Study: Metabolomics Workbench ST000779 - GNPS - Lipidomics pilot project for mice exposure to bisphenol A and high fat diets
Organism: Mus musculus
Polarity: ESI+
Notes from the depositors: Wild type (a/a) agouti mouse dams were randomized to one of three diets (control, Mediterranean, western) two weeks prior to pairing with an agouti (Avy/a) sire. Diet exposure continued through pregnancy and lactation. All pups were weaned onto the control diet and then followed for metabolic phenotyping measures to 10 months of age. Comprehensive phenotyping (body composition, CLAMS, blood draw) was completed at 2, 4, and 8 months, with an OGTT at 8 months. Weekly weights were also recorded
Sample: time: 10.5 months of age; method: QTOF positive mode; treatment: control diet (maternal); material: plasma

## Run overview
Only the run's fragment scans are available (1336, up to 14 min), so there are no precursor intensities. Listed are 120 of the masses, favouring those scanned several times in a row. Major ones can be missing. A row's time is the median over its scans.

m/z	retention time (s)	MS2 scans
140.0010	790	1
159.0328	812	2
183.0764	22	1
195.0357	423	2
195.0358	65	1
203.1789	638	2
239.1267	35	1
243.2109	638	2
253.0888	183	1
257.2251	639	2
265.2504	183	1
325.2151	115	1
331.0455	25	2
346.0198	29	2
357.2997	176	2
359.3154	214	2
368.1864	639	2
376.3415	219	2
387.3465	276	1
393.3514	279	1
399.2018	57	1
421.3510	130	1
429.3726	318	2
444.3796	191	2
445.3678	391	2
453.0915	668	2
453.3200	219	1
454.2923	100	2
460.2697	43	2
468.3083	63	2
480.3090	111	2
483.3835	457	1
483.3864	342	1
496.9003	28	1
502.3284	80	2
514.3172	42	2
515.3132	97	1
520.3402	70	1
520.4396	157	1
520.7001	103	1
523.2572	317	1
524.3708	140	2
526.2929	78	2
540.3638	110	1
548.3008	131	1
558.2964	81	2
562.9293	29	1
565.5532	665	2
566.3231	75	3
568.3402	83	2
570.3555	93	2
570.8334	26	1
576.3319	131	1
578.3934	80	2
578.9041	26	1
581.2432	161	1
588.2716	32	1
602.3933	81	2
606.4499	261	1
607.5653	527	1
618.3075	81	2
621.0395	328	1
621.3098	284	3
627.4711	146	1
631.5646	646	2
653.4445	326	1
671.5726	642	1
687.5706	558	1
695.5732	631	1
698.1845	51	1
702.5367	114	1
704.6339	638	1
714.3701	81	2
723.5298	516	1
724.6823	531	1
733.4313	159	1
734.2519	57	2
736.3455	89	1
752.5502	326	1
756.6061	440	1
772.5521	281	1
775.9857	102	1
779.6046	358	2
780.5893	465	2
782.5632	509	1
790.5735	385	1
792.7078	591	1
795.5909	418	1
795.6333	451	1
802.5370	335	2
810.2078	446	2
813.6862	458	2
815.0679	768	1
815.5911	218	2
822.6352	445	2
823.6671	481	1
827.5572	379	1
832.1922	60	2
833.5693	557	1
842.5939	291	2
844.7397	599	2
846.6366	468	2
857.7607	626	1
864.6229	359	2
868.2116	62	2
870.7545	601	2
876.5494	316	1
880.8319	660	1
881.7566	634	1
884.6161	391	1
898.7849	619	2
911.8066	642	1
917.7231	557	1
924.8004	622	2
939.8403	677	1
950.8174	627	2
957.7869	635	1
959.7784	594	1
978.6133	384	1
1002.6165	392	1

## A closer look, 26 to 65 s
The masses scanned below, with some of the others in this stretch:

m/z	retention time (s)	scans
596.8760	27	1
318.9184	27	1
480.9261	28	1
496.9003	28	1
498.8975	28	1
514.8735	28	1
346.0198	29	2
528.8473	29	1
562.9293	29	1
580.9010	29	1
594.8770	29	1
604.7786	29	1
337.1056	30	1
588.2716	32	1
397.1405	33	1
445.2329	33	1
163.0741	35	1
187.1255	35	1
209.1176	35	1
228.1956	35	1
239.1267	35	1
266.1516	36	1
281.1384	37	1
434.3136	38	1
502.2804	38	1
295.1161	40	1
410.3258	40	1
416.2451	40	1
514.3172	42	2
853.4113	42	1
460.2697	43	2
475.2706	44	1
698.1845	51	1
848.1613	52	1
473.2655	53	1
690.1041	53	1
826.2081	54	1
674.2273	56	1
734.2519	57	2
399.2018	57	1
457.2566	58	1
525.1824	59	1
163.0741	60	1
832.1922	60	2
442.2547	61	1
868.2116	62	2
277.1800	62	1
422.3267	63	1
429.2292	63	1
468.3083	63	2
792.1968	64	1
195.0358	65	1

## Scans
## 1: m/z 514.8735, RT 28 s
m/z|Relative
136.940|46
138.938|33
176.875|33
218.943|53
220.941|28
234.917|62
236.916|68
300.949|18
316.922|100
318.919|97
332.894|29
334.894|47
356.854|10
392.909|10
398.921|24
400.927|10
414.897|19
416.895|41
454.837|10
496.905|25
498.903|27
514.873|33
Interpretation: Reads as inorganic or metal-containing ion.

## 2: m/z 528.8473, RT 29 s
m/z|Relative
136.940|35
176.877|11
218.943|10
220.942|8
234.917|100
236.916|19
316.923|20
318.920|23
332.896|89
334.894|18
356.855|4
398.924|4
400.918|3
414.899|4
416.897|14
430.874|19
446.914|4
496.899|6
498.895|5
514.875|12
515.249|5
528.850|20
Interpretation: Reads as inorganic or metal-containing ion.

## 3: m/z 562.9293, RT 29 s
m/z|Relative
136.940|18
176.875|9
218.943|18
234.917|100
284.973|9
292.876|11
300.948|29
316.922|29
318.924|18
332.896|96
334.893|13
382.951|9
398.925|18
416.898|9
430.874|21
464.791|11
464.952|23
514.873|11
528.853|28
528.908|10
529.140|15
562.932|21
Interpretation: Reads as inorganic or metal-containing ion.

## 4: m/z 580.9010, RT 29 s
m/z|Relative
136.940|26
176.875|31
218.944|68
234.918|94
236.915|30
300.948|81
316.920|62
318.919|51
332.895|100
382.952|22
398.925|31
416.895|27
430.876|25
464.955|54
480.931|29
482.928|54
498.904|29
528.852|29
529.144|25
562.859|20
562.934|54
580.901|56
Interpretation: Reads as inorganic or metal-containing ion.

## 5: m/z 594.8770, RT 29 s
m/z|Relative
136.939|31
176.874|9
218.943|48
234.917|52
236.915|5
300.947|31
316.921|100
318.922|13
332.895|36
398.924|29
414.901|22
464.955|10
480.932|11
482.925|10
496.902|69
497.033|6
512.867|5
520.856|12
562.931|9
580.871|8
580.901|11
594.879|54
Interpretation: Reads as inorganic or metal-containing ion.

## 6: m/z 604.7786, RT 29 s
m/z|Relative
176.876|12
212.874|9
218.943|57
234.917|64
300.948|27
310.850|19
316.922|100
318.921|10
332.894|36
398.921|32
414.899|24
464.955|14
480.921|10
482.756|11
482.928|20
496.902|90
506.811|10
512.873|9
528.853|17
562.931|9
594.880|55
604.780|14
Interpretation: Reads as inorganic or metal-containing ion.

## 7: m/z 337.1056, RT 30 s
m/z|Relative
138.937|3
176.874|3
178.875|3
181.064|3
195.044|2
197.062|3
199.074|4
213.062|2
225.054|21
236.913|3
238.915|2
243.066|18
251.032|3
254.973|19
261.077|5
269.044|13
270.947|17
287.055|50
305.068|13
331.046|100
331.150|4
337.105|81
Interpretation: Tentative composition C18H18NaO5+. A better scan would help confirm this. Some main peaks are unassigned, so the spectrum may be mixed.

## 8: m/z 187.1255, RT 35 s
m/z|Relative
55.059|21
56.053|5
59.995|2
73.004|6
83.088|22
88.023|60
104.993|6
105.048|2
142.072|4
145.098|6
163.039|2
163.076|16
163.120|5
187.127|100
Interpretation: Tentative composition C9H19N2S+. This spectrum alone may not be enough to confirm it. Some main peaks are unassigned, so the spectrum may be mixed.

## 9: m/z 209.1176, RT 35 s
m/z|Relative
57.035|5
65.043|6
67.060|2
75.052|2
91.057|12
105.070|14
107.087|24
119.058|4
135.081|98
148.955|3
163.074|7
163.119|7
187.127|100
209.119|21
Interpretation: The ion is C12H17O3+. A better scan would help confirm this.

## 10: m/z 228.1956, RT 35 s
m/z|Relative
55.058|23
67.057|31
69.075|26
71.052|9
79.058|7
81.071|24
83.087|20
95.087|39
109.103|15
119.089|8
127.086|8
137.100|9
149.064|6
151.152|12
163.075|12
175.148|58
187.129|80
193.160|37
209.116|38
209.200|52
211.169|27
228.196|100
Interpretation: Fragments: 211.169 C13H23O2+, 193.160 C13H21O+, 95.087 C7H11+, 81.071 C6H9+. The ion is C13H26NO2+.

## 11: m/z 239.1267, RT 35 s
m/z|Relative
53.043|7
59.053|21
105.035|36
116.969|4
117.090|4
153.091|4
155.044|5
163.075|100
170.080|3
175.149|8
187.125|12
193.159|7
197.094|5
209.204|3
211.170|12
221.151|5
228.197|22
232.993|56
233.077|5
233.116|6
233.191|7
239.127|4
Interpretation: Tentative composition C13H19O4+. A better scan would help confirm this. Some main peaks are unassigned, so the spectrum may be mixed.

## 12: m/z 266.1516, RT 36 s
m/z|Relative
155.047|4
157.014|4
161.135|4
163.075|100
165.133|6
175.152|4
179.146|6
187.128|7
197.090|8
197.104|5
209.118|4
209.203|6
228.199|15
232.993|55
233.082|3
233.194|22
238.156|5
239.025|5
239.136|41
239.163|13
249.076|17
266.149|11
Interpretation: The ion is C13H25KNO2+. This ion alone may not settle the call. Some main peaks are unassigned, so the spectrum may be mixed.

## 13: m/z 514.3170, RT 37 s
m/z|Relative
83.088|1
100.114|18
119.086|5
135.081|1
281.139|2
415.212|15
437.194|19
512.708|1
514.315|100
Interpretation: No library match. Formula: undetermined. Fragments with one fitting formula: 135.081 C9H11O+, 119.086 C9H11+.

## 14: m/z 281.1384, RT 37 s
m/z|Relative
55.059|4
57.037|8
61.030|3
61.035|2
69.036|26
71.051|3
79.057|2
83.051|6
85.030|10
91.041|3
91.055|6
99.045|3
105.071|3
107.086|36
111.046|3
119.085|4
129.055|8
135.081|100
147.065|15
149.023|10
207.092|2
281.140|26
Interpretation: Assigned product ions: 149.023 C8H5O3+, 147.065 C6H11O4+, 135.081 C9H11O+, 129.055 C6H9O3+, 107.086 C8H11+, 91.055 C7H7+. The ion is C15H21O5+.
Chance of each structure for C15H22O6 [M+H-H2O]+:
- Cc1ccc(C2OC(CO)C(O)C(C(O)CO)O2)cc1C 27%
- Cc1ccc(C2OCC(O)C(C(O)C(O)CO)O2)cc1C 9%
- Cc1ccc(C2OCC(O)C(C(O)C(O)CO)O2)c(C)c1 7%
- not listed 57%

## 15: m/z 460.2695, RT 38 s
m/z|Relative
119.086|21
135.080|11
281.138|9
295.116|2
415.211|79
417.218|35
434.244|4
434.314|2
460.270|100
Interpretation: Tentative composition C26H38NO6+.

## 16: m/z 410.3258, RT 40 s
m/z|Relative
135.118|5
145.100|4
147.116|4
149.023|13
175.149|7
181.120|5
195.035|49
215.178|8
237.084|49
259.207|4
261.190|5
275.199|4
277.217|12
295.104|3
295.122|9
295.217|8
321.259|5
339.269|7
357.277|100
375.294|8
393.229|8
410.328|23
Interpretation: Assigned ions: 339.269 C24H35O+, 321.259 C24H33+, 277.217 C18H29O2+, 175.149 C13H19+, 135.118 C10H15+. The ion is C24H44NO4+.

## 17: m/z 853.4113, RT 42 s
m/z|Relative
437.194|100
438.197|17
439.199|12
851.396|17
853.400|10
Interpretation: Tentative composition C45H61N2O14+.

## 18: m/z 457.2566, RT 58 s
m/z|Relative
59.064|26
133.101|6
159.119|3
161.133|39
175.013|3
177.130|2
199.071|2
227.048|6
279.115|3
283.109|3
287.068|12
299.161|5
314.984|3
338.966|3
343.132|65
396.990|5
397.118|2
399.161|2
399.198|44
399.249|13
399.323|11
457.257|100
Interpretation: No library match. Formula: undetermined. Fragments with one fitting formula: 161.133 C12H17+, 133.101 C10H13+.

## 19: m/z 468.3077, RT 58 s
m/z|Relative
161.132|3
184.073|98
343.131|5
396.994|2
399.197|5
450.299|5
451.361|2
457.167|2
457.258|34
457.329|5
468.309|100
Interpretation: The ion is C22H47NO7P+. Likely class: Glycerophospholipids. A better scan would help confirm this.

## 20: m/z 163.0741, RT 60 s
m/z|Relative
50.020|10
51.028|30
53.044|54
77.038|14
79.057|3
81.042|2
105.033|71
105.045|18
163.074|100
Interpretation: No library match. Formula: undetermined. Fragments with one fitting formula: 105.045 C6H5N2+, 77.038 C6H5+.

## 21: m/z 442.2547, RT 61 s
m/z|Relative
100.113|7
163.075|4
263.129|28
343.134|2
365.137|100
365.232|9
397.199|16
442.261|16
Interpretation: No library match. Formula: undetermined. Mass differences fit C2H7N to 397.199. Fragments with one fitting formula: 100.113 C6H14N+.

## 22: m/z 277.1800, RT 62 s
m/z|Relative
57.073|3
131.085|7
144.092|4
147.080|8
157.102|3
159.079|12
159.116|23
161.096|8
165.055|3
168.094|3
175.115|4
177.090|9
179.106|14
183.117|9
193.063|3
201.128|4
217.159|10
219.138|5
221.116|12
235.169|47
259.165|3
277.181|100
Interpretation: Peaks explained: 235.169 C15H23O2+, 217.159 C15H21O+, 159.116 C12H15+. The ion is C17H25O3+.
Chance of each structure for C17H24O3 [M+H]+:
- Scedogiine D, CC(=O)OCC1(C)C2CCC(C)C3=CC(=O)C(C)C3C21 6%
- C=C(C)C1CCC2(C)CC(=O)C(OC(C)=O)C(C)=C2C1 4%
- CC(=O)OC12CCC(C)C3(CC(=O)C(C)=C3C1)C2(C)C 4%
- not listed 86%

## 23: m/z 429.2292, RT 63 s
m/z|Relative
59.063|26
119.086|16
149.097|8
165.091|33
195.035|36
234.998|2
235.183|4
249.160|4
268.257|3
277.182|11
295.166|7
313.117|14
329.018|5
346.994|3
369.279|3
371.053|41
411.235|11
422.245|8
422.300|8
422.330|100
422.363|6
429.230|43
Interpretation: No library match. Formula: undetermined. Fragments with one fitting formula: 149.097 C10H13O+, 119.086 C9H11+.

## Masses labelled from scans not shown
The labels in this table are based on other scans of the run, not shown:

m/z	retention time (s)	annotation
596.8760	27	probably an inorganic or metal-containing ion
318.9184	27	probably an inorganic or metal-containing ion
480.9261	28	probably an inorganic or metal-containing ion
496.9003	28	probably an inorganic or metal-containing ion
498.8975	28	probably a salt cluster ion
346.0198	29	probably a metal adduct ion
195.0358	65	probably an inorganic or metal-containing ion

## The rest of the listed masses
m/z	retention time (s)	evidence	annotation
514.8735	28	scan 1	probably an inorganic or metal-containing ion
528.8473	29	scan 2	probably an inorganic or metal-containing ion
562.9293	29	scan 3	probably an inorganic or metal-containing ion
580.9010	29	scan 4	probably an inorganic or metal-containing ion
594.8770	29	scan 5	probably an inorganic or metal-containing ion
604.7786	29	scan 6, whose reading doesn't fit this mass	unknown
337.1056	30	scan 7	tentatively C18H18NaO5+ (the spectrum may be mixed)
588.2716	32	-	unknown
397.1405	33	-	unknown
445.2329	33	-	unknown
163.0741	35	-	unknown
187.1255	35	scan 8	tentatively C9H19N2S+ (the spectrum may be mixed)
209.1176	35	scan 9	probably C12H17O3+
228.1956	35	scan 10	probably C13H26NO2+
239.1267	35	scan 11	tentatively C13H19O4+ (the spectrum may be mixed)
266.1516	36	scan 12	probably C13H25KNO2+ (the spectrum may be mixed)
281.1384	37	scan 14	C15H21O5+
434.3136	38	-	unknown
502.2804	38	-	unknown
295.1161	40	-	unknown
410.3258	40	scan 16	probably C24H44NO4+
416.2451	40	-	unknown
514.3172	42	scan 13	unknown
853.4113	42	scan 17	tentatively C45H61N2O14+
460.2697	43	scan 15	tentatively C26H38NO6+
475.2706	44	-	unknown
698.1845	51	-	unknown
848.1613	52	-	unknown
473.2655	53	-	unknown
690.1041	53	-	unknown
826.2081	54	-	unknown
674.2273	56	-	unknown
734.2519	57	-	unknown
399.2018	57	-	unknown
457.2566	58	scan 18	unknown
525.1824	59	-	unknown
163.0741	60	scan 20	unknown
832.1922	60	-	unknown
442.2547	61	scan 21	unknown
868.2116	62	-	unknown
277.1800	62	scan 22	C17H25O3+
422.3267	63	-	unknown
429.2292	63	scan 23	unknown
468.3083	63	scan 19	probably C22H47NO7P+
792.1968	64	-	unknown